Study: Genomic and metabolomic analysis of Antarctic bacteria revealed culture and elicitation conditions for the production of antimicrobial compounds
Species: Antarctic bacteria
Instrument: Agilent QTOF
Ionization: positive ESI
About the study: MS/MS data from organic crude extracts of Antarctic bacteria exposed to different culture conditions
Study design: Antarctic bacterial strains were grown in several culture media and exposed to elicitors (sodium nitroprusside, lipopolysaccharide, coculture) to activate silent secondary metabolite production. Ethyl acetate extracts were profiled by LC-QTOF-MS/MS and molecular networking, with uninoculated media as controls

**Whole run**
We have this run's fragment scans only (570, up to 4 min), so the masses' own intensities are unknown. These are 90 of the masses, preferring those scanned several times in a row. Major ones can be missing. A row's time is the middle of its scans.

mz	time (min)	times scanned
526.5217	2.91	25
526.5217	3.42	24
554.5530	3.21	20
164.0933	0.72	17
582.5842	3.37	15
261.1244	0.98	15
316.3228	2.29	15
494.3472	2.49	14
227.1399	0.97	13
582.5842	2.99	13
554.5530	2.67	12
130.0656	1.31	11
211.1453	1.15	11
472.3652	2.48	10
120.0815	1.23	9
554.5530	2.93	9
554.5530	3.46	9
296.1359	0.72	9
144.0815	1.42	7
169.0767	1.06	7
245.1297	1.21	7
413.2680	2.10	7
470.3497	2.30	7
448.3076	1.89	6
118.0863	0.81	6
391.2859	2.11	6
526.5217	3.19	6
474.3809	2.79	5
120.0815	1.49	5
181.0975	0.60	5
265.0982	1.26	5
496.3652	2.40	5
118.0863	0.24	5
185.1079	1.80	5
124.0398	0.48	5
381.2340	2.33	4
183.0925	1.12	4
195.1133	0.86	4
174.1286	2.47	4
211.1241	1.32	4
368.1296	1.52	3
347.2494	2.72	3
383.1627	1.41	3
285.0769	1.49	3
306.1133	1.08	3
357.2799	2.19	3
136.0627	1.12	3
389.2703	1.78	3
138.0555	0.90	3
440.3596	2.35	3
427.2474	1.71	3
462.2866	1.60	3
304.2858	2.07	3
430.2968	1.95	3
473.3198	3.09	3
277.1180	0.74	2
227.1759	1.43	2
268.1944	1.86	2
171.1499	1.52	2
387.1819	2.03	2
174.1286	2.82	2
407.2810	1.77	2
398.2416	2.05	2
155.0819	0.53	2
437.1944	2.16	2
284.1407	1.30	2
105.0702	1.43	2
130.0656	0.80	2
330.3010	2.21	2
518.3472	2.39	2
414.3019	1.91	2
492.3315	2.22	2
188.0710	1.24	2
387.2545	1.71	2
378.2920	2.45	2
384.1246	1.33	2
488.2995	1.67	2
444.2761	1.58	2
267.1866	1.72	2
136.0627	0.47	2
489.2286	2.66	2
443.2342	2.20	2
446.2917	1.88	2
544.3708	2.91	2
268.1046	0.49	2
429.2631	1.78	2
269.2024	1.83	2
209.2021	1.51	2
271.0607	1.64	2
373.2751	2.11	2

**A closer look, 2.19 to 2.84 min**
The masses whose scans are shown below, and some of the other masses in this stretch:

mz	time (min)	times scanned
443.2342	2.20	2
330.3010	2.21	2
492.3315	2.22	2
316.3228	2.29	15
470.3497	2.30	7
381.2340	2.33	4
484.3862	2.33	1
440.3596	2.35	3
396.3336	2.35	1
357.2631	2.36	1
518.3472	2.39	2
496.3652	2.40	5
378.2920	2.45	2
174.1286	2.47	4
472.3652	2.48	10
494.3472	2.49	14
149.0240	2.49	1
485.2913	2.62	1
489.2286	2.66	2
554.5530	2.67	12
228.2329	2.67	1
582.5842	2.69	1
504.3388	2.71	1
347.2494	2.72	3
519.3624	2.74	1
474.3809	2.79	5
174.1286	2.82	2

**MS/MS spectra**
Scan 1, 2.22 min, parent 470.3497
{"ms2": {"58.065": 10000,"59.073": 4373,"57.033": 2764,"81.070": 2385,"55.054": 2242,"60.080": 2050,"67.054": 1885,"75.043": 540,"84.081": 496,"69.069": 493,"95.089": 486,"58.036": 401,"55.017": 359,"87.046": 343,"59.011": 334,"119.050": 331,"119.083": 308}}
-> Formula candidates: C26H48NO6+ 0.15. Small ions: 75.043 C3H7O2+, 60.080 C3H10N+, 58.065 C3H8N+, 57.033 C3H5O+, 55.054 C4H7+.

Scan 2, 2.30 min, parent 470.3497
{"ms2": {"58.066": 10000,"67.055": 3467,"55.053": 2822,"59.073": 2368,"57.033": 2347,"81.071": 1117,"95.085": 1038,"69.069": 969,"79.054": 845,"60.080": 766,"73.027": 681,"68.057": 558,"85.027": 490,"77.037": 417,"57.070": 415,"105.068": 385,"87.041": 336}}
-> Small ions: 81.071 C6H9+, 79.054 C6H7+, 73.027 C3H5O2+, 69.069 C5H9+, 67.055 C5H7+, 60.080 C3H10N+, 58.066 C3H8N+, 57.033 C3H5O+, 55.053 C4H7+.

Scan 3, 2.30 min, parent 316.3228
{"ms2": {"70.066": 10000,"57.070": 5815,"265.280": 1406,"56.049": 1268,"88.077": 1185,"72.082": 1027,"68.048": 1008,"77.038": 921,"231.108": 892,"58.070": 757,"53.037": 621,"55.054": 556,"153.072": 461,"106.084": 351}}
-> [M+H]+ of C19H41NO2; a weak lead is 2-[2-hydroxyethyl(pentadecyl)amino]ethanol, CCCCCCCCCCCCCCCN(CCO)CCO or something close to it. Class: Organonitrogen compounds.
Annotated peaks:
  53.037: C4H5+
  55.054: C4H7+
  56.049: C3H6N+
  57.070: C4H9+
  68.048: C4H6N+
  70.066: C4H8N+
  88.077: C4H10NO+

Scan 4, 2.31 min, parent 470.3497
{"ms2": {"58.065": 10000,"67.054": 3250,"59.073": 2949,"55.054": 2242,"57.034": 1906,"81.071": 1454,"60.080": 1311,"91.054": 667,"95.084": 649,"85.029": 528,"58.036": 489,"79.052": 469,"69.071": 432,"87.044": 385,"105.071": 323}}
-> Formula candidates: C26H48NO6+ 0.10. Small ions: 85.029 C4H5O2+, 81.071 C6H9+, 67.054 C5H7+, 60.080 C3H10N+, 58.065 C3H8N+, 57.034 C3H5O+, 55.054 C4H7+.

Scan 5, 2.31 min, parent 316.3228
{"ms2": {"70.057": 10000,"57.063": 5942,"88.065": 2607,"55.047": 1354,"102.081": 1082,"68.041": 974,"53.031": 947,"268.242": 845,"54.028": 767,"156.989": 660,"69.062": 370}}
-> Best ion formula, uncertain: C19H42NO2+. A better scan would help confirm this. Much of the strong signal is not assigned to this ion.

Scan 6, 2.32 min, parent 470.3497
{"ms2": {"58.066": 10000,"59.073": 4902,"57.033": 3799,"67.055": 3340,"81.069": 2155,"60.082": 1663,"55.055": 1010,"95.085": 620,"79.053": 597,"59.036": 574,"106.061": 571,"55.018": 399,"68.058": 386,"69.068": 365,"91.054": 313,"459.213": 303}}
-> Small ions: 67.055 C5H7+, 60.082 C3H10N+, 58.066 C3H8N+, 57.033 C3H5O+, 55.055 C4H7+.

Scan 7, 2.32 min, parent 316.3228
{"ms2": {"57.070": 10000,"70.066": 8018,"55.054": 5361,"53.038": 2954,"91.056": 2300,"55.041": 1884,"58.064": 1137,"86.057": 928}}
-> [M+H]+ of C19H41NO2; a weak lead is 2-[2-hydroxyethyl(pentadecyl)amino]ethanol, CCCCCCCCCCCCCCCN(CCO)CCO or something close to it. Class: Organonitrogen compounds.
Annotated peaks:
  53.038: C4H5+
  55.054: C4H7+
  57.070: C4H9+
  58.064: C3H8N+
  70.066: C4H8N+

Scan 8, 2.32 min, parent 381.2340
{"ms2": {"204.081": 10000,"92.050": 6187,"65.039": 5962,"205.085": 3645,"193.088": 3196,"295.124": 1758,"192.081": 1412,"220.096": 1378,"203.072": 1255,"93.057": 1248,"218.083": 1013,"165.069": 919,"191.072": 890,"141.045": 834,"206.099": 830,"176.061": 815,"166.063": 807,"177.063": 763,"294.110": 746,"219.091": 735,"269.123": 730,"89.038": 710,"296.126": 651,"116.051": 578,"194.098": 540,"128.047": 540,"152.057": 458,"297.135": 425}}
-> Small ions: 92.050 C6H6N+, 65.039 C5H5+.

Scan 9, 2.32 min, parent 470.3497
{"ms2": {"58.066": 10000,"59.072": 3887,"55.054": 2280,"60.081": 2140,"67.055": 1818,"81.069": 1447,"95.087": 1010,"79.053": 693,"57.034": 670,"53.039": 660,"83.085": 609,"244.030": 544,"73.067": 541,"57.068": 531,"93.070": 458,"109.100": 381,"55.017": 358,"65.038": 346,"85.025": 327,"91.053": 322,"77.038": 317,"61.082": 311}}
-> Formula candidates: C32H44N3+ 0.21. Small ions: 83.085 C6H11+, 67.055 C5H7+, 60.081 C3H10N+, 58.066 C3H8N+, 57.068 C4H9+, 57.034 C3H5O+, 55.054 C4H7+, 53.039 C4H5+.

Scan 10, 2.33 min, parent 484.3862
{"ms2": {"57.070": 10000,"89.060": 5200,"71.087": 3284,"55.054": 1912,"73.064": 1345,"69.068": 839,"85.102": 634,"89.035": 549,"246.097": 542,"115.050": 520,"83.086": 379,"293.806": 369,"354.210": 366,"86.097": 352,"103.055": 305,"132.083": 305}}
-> Likely formula C24H50O8 ([M+NH4]+, ion C24H54NO8+).
Annotated peaks:
  55.054: C4H7+
  57.070: C4H9+
  73.064: C4H9O+
  85.102: C6H13+
  89.060: C4H9O2+
Possible structures for C24H50O8 [M+NH4]+ (probability):
  CCCCCCCCCCOCCOCCOCCOCCOCCOCCOCCO, p=50%
  CC(C)CCCCCCCOCCOCCOCCOCCOCCOCCOCCO, p=5%
  CCCCCCCCOCCOCCOCCOCCOCCOCCOCCOCC, p=4%
  something else, p=41%

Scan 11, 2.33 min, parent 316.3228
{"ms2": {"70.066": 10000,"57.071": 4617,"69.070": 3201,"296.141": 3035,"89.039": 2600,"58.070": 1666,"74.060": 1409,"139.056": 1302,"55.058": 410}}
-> Best ion formula, uncertain: C19H42NO2+. A better scan would help confirm this.
Annotated peaks:
  57.071: C4H9+
  69.070: C5H9+

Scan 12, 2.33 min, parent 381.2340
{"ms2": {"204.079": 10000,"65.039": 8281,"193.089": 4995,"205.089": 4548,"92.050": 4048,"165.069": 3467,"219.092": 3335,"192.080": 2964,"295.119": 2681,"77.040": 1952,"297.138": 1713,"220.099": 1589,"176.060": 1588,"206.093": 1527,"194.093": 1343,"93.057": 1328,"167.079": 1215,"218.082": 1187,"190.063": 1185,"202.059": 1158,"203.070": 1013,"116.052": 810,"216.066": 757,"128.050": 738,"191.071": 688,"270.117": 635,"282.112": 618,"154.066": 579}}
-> Small ions: 92.050 C6H6N+, 65.039 C5H5+.

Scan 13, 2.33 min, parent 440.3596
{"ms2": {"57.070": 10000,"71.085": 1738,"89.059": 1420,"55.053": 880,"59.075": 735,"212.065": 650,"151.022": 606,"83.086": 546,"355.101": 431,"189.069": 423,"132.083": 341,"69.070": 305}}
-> Likely formula C22H46O7 ([M+NH4]+, ion C22H50NO7+). Class: Organooxygen compounds.
Annotated peaks:
  55.053: C4H7+
  57.070: C4H9+
  71.085: C5H11+
  83.086: C6H11+
  89.059: C4H9O2+
  151.022: C4H7O6+
Possible structures for C22H46O7 [M+NH4]+ (probability):
  CCCCCCCCCCOCCOCCOCCOCCOCCOCCO, p=50%
  something else, p=50%

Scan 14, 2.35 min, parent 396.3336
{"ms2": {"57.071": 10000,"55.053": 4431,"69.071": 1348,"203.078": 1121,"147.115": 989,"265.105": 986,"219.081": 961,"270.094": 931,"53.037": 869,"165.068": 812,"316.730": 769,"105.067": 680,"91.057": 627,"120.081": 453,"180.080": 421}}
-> Best ion formula, uncertain: C20H46NO6+. A better scan would help confirm this.
Annotated peaks:
  53.037: C4H5+
  55.053: C4H7+
  57.071: C4H9+
  69.071: C5H9+
Possible structures for C20H42O6 [M+NH4]+ (probability):
  2-[2-[2-[2-(2-decoxyethoxy)ethoxy]ethoxy]ethoxy]ethanol, CCCCCCCCCCOCCOCCOCCOCCOCCO, p=27%
  2-[2-[12-[2-(2-hydroxyethoxy)ethoxy]dodecoxy]ethoxy]ethanol, OCCOCCOCCCCCCCCCCCCOCCOCCO, p=6%
  something else, p=67%

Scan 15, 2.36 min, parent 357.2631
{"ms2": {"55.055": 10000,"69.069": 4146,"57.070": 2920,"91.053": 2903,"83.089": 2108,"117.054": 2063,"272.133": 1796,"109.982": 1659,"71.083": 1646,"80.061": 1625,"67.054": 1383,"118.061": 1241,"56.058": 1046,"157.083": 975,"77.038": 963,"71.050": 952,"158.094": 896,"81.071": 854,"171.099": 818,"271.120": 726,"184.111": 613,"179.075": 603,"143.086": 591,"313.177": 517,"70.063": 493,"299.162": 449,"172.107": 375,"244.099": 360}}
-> Likely formula C20H36O5 ([M+H]+, ion C20H37O5+). A better scan would help confirm this.
Annotated peaks:
  55.055: C4H7+
  57.070: C4H9+
  67.054: C5H7+
  69.069: C5H9+
  71.050: C4H7O+
  77.038: C6H5+
  81.071: C6H9+
  91.053: C7H7+
  117.054: C5H9O3+
  143.086: C11H11+

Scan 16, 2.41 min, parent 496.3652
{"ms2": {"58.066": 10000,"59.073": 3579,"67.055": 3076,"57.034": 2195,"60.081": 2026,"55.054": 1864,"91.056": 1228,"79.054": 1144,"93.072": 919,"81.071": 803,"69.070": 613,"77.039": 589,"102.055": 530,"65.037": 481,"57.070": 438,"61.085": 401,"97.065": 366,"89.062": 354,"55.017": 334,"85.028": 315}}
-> Small ions: 102.055 C4H8NO2+, 81.071 C6H9+, 77.039 C6H5+, 69.070 C5H9+, 67.055 C5H7+, 60.081 C3H10N+, 58.066 C3H8N+, 57.034 C3H5O+, 55.054 C4H7+.

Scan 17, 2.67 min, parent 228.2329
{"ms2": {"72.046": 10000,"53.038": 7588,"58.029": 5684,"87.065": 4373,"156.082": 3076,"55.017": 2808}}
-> Likely formula C14H29NO ([M+H]+, ion C14H30NO+). A better scan would help confirm this.
Annotated peaks:
  53.038: C4H5+
  55.017: C3H3O+
  58.029: C2H4NO+
  72.046: C3H6NO+

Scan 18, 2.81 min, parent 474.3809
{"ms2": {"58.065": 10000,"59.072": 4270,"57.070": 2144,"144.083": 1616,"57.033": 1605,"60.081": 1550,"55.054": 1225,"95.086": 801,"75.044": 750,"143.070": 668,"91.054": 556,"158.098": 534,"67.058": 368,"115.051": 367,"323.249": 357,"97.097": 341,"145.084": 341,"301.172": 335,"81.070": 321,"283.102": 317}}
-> Small ions: 95.086 C7H11+, 91.054 C7H7+, 75.044 C3H7O2+, 60.081 C3H10N+, 58.065 C3H8N+, 57.070 C4H9+, 57.033 C3H5O+, 55.054 C4H7+.

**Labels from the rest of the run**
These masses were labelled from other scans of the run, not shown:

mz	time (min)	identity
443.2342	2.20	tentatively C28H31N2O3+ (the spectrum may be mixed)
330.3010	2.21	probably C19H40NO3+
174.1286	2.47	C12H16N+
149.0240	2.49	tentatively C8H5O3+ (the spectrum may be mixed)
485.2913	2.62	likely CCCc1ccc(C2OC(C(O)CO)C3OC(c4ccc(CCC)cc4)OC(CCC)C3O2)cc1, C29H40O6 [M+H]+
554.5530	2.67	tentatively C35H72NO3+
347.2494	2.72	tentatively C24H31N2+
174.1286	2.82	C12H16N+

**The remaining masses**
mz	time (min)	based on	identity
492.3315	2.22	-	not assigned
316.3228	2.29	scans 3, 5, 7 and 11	tentatively 2-[2-hydroxyethyl(pentadecyl)amino]ethanol or an isomer, C19H41NO2 [M+H]+, usually a lab contaminant
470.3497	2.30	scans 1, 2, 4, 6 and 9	not assigned
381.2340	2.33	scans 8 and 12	not assigned
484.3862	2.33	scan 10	probably C24H50O8 [M+NH4]+
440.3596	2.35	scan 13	probably C22H46O7 [M+NH4]+
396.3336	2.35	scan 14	tentatively C20H46NO6+
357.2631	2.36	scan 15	probably C20H36O5 [M+H]+
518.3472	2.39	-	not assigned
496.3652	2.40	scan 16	not assigned
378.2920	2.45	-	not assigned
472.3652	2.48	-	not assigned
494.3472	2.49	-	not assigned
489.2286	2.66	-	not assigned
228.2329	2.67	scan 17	probably C14H29NO [M+H]+
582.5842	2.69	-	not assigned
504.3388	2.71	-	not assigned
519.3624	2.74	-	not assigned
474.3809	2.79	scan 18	not assigned